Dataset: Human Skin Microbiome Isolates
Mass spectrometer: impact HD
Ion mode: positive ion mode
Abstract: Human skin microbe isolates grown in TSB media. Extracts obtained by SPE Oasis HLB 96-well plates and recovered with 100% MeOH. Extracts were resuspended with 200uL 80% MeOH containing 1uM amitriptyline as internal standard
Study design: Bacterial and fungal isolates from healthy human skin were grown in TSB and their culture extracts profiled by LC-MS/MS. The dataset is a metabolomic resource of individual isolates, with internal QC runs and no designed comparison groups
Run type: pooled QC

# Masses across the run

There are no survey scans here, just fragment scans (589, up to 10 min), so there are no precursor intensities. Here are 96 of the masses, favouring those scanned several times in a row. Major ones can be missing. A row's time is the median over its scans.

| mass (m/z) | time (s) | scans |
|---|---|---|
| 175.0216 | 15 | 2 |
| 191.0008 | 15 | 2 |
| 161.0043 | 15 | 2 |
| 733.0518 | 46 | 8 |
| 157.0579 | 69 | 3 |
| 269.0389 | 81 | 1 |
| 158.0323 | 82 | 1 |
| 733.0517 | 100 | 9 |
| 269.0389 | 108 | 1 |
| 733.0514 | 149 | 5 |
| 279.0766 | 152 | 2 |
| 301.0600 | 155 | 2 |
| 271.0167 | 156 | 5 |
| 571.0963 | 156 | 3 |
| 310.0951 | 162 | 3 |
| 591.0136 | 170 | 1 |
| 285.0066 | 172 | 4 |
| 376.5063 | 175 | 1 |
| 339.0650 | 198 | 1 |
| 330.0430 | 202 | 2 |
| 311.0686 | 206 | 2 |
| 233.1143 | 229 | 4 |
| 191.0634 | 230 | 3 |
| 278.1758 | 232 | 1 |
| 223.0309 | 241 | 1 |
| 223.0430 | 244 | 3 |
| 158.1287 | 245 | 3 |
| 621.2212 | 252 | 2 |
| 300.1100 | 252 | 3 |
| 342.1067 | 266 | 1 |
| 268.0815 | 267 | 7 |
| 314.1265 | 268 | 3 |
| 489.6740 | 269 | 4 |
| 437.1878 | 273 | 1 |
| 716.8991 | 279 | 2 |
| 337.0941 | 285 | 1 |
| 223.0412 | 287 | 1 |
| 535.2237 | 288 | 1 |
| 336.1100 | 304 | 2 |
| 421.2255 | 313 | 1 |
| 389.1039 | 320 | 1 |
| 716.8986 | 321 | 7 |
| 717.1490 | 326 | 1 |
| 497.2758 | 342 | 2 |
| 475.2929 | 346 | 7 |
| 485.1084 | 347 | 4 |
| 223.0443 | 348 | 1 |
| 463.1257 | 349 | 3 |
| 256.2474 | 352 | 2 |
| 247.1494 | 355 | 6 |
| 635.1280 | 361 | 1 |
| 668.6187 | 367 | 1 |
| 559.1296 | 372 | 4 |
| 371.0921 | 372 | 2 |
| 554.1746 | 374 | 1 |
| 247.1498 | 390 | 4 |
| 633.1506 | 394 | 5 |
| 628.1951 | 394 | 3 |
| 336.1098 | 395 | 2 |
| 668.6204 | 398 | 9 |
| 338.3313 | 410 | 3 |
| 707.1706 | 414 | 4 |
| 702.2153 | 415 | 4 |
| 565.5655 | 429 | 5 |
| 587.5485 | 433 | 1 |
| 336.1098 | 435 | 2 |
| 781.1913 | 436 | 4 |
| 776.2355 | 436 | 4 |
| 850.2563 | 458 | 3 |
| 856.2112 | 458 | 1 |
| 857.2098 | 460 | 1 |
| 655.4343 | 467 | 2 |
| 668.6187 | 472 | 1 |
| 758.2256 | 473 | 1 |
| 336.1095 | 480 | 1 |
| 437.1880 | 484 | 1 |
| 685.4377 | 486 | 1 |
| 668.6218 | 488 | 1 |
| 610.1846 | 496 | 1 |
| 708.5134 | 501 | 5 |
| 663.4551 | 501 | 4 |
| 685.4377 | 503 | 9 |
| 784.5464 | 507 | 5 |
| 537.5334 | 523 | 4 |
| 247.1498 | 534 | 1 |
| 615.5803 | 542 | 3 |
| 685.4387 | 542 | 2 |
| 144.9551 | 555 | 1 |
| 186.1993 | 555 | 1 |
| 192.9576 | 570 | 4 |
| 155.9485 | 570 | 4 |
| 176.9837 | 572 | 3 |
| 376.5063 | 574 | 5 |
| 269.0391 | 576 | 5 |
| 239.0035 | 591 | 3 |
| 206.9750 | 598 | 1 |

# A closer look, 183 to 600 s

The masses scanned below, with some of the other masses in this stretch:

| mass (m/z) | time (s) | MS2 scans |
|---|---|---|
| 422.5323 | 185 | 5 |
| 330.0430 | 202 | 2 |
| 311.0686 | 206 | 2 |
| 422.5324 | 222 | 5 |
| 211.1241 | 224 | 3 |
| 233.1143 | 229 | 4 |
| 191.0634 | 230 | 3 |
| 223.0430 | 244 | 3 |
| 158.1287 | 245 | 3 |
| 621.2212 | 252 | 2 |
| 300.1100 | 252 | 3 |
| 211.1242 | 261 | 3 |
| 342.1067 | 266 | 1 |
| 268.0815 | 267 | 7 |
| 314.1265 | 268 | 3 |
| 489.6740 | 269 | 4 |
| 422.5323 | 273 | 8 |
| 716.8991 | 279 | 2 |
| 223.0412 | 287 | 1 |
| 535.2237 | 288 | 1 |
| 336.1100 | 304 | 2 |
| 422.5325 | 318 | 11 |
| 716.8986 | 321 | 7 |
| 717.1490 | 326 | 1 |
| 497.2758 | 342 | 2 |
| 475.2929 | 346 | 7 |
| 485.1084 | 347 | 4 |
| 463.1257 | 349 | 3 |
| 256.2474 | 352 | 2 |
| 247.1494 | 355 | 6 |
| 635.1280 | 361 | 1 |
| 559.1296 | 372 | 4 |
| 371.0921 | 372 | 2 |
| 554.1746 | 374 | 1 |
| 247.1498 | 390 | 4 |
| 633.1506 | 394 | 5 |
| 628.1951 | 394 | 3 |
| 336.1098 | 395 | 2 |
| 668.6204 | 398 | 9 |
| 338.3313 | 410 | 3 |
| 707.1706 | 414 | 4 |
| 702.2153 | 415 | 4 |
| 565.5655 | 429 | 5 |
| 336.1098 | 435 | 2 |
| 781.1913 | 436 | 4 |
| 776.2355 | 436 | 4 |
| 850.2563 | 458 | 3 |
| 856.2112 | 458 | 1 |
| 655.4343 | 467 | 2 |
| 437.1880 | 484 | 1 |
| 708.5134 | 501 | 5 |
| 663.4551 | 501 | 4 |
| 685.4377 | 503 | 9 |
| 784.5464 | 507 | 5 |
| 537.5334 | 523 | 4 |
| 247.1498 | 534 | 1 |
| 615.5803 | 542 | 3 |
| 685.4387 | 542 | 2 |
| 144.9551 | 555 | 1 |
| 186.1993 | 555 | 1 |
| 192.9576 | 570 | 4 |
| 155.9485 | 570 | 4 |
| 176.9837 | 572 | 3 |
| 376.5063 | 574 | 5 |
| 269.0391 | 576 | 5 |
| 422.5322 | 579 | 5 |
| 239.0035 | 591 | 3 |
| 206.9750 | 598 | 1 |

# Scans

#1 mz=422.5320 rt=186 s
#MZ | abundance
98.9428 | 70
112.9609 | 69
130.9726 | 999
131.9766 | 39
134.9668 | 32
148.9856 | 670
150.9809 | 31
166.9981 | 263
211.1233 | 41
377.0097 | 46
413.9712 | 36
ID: Reads as inorganic or metal-containing ion.

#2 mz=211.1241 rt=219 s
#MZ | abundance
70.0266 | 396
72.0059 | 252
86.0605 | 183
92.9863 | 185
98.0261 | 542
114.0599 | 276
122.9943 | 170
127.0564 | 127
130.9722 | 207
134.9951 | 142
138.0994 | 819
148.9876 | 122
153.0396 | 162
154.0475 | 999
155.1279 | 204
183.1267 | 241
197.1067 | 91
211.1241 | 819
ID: Unassigned.

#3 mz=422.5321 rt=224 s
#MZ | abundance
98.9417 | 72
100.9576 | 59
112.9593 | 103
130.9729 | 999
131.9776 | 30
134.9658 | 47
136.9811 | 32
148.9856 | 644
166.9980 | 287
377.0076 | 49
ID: Reads as inorganic or metal-containing ion.

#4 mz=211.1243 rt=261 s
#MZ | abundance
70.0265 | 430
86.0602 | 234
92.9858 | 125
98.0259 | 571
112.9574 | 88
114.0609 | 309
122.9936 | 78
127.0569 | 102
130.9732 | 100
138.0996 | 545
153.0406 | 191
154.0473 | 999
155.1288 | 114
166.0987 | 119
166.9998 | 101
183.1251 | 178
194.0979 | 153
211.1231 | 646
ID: Precursor loses NH3 to 194.0979.

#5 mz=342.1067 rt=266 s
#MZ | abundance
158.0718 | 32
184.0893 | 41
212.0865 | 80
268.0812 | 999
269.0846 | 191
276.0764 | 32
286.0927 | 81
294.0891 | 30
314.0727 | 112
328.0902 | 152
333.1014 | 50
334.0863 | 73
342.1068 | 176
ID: Formula candidates: C10H21N3O8P+, score 0.22.

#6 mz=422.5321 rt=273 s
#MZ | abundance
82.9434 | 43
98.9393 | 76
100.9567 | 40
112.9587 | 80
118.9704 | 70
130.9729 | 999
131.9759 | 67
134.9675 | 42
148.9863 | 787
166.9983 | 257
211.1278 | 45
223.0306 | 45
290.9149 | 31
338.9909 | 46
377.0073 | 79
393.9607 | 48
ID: Reads as inorganic or metal-containing ion.

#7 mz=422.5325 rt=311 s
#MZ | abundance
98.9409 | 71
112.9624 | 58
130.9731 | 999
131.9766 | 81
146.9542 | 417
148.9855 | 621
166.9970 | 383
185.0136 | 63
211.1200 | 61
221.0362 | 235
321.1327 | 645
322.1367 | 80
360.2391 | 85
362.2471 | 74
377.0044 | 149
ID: Reads as inorganic or metal-containing ion. A better scan would help confirm this.

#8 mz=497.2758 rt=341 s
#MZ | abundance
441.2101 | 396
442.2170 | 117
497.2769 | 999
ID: Ion formula probably C26H34N8NaO+. A better scan would help confirm this.

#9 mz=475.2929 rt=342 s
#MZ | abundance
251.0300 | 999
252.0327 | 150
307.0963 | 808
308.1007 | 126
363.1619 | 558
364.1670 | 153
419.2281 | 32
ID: Ion formula probably C26H35N8O+. This ion alone may not settle the call. Much of the strong signal is not assigned to this ion.

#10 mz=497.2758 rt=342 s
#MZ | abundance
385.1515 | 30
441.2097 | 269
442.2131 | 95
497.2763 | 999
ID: Ion formula probably C26H34N8NaO+. A better scan would help confirm this.

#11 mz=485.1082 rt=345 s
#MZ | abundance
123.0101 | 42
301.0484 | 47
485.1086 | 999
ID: Reads as siloxane background ion. A better scan would help confirm this.

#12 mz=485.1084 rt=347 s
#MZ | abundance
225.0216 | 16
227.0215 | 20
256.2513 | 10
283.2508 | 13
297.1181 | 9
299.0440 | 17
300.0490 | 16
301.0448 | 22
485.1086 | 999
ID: Reads as siloxane background ion. A better scan would help confirm this.

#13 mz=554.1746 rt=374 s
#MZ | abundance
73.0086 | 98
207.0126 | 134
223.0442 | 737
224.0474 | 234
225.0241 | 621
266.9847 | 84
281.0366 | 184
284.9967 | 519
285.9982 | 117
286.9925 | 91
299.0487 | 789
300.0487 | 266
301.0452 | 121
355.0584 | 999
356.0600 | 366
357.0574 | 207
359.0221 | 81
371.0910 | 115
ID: Ion formula probably C26H29ClN7O3S+. This ion alone may not settle the call.
Peak formulas, by exact mass:
- 225.0241 = C10H10ClN2S+
- 286.9925 = C15H8ClO2S+
- 300.0487 = C19H10NOS+
- 301.0452 = C17H14ClOS+
- 355.0584 = C17H12ClN4O3+

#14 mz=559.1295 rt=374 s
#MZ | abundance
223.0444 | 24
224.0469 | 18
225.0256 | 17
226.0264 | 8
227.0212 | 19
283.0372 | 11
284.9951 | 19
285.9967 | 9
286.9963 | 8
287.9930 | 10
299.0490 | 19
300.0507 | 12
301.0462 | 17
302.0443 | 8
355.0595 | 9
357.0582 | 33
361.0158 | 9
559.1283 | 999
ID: Ion formula probably C26H25ClN6NaO3S+. A better scan would help confirm this.
Peak formulas, by exact mass:
- 361.0158 = C15H10ClN4O3S+
- 559.1283 = C26H25ClN6NaO3S+ precursor
Ranked candidates for C26H25ClN6O3S [M+Na]+:
- N#CCCN(C1CCCC1)S(=O)(=O)c1ccc(Nc2ncc3c(n2)-c2ccc(Cl)cc2NC(=O)C3)cc1 (8%)
- [C-]#[N+]CCN(C1CCCC1)S(=O)(=O)c1ccc(Nc2ncc3c(n2)-c2ccc(Cl)cc2NC(=O)C3)cc1 (3%)
- something else (89%)

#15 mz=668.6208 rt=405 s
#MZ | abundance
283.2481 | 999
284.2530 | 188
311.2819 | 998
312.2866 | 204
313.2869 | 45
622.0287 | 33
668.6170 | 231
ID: Ion formula probably C41H82NO5+. This spectrum alone may not be enough to confirm it.

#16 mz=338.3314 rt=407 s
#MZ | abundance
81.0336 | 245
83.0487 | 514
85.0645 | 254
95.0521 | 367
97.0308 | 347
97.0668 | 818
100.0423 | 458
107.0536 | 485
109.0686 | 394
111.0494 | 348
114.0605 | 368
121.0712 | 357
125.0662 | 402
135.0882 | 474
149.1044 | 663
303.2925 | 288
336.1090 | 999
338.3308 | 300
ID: Precursor loses H2O + NH3 to 303.2925. Small ions: 85.0645 C5H9O+, 83.0487 C5H7O+, 81.0336 C5H5O+.

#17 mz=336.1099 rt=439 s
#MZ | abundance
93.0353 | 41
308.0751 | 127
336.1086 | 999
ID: Ion formula probably C17H14N5O3+. A better scan would help confirm this.

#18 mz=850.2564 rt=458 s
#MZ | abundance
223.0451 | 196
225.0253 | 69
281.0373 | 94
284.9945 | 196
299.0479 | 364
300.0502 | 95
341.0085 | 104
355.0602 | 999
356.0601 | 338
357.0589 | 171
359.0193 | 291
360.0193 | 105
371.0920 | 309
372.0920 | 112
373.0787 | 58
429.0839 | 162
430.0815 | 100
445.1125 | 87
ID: Ion formula probably C42H44NO18+. This ion alone may not settle the call.
Peak formulas, by exact mass:
- 223.0451 = C7H11O8+
- 356.0601 = C14H14NO10+
- 360.0193 = C12H10NO12+
- 371.0920 = C23H15O5+
- 372.0920 = C15H18NO10+
- 429.0839 = C24H15NO7+•
- 430.0815 = C13H20NO15+
- 445.1125 = C22H21O10+

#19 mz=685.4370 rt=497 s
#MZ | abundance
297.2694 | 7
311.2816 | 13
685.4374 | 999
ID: Composition C42H63NaO4P+; not identified further. This ion alone may not settle the call.

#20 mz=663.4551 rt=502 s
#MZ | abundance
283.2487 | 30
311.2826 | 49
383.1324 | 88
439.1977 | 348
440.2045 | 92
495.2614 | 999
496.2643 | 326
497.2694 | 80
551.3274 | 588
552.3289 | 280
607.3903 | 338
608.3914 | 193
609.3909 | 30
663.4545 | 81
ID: Composition C42H64O4P+; not identified further. A better scan would help confirm this.

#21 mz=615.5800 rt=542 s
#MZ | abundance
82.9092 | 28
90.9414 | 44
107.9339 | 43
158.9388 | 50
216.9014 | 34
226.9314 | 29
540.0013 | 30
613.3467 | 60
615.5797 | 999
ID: Reads as inorganic or metal-containing ion.

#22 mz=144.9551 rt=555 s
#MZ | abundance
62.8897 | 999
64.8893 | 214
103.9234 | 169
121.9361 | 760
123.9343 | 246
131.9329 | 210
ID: Reads as inorganic or metal-containing ion.

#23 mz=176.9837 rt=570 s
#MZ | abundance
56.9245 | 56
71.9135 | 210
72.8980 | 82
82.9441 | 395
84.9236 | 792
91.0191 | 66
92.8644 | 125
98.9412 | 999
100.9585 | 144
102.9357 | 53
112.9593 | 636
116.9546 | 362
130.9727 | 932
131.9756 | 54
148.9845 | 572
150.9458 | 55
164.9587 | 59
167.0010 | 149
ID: Reads as inorganic or metal-containing ion.

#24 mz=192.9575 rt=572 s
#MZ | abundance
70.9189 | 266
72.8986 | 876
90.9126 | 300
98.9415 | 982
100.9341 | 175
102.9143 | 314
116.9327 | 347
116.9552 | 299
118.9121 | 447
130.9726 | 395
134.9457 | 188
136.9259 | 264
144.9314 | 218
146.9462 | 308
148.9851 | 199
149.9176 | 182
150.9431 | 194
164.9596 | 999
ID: Reads as inorganic or metal-containing ion.

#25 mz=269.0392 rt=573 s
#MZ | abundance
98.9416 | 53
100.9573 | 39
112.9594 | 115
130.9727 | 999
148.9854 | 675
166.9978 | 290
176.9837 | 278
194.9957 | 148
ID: Reads as inorganic or metal-containing ion.

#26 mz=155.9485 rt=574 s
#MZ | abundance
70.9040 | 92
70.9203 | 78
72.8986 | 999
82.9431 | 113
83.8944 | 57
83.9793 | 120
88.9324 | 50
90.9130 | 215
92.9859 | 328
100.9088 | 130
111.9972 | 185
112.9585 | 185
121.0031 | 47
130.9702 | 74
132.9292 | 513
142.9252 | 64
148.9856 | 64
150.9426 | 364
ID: Reads as inorganic or metal-containing ion.

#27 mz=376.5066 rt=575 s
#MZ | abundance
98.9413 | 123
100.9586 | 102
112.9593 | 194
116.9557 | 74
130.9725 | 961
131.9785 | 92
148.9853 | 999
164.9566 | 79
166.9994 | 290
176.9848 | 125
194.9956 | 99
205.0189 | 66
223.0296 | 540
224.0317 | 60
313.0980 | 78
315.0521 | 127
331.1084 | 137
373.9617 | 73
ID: Reads as inorganic or metal-containing ion. A better scan would help confirm this.

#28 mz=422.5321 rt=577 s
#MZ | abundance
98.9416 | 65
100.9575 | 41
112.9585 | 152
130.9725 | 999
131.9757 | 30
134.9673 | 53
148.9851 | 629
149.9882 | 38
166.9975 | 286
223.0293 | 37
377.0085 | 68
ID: Reads as inorganic or metal-containing ion.

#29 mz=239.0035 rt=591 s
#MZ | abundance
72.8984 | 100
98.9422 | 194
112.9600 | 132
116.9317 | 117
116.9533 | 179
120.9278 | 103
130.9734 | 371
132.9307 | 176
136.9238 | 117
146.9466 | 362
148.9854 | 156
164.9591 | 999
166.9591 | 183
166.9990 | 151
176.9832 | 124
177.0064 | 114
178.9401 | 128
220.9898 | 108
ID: Reads as inorganic or metal-containing ion.

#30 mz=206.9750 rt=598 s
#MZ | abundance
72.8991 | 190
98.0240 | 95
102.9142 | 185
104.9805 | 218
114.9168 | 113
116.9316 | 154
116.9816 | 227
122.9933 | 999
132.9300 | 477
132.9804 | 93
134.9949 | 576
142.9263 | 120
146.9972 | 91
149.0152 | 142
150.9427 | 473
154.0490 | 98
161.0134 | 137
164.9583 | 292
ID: Reads as inorganic or metal-containing ion.

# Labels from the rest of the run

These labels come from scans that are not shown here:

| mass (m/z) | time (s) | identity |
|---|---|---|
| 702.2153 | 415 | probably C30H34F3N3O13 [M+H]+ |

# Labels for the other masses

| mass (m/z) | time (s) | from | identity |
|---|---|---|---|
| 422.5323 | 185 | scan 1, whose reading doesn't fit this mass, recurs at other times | unknown (perhaps background, or a peak's tail) |
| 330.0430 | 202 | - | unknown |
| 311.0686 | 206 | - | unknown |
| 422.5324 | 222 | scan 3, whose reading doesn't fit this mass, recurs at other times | unknown (perhaps background, or a peak's tail) |
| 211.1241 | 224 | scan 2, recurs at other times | unknown (perhaps background, or a peak's tail) |
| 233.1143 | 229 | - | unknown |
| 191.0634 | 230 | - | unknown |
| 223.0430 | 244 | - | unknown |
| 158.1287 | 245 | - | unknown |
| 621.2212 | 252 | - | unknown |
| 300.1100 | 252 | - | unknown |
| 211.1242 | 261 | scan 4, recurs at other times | unknown (perhaps background, or a peak's tail) |
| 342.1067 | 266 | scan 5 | unknown |
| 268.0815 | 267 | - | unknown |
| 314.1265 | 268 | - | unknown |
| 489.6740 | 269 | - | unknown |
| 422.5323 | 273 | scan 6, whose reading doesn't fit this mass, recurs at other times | unknown (perhaps background, or a peak's tail) |
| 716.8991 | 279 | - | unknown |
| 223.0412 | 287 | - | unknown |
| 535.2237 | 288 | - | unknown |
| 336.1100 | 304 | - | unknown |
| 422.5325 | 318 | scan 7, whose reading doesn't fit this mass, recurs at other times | unknown (perhaps background, or a peak's tail) |
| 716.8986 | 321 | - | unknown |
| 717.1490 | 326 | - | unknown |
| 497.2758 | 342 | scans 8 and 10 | tentatively C26H34N8NaO+ |
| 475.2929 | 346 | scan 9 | tentatively C26H35N8O+ (the spectrum may be mixed) |
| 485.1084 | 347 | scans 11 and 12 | probably a siloxane background ion |
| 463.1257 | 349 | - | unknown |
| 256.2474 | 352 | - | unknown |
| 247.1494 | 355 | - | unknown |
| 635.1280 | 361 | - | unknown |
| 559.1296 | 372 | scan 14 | tentatively C26H25ClN6NaO3S+ |
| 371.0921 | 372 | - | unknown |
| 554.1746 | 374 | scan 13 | tentatively C26H29ClN7O3S+ |
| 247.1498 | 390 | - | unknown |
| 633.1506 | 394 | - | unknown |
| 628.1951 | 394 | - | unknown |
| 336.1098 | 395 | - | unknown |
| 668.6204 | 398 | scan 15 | tentatively C41H82NO5+ |
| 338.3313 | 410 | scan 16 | unknown |
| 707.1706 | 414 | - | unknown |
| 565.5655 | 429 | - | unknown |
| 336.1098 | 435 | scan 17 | tentatively C17H14N5O3+ |
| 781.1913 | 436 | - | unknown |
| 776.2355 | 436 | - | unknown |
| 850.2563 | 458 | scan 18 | tentatively C42H44NO18+ |
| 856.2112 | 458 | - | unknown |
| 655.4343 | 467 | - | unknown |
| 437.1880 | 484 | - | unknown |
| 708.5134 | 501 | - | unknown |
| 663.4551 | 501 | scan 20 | probably C42H64O4P+ |
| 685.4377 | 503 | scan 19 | probably C42H63NaO4P+ |
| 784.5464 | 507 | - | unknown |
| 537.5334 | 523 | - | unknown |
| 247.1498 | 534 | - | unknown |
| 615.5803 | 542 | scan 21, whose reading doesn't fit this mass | unknown |
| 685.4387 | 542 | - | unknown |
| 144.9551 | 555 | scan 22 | probably an inorganic or metal-containing ion |
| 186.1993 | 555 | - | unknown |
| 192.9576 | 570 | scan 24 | probably an inorganic or metal-containing ion |
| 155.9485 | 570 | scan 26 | probably an inorganic or metal-containing ion |
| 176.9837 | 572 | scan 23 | probably an inorganic or metal-containing ion |
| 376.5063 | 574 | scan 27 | probably an inorganic or metal-containing ion |
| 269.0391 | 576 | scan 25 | probably an inorganic or metal-containing ion |
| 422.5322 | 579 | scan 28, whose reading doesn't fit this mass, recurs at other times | unknown (perhaps background, or a peak's tail) |
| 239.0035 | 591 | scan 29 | probably an inorganic or metal-containing ion |
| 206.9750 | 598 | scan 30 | probably an inorganic or metal-containing ion |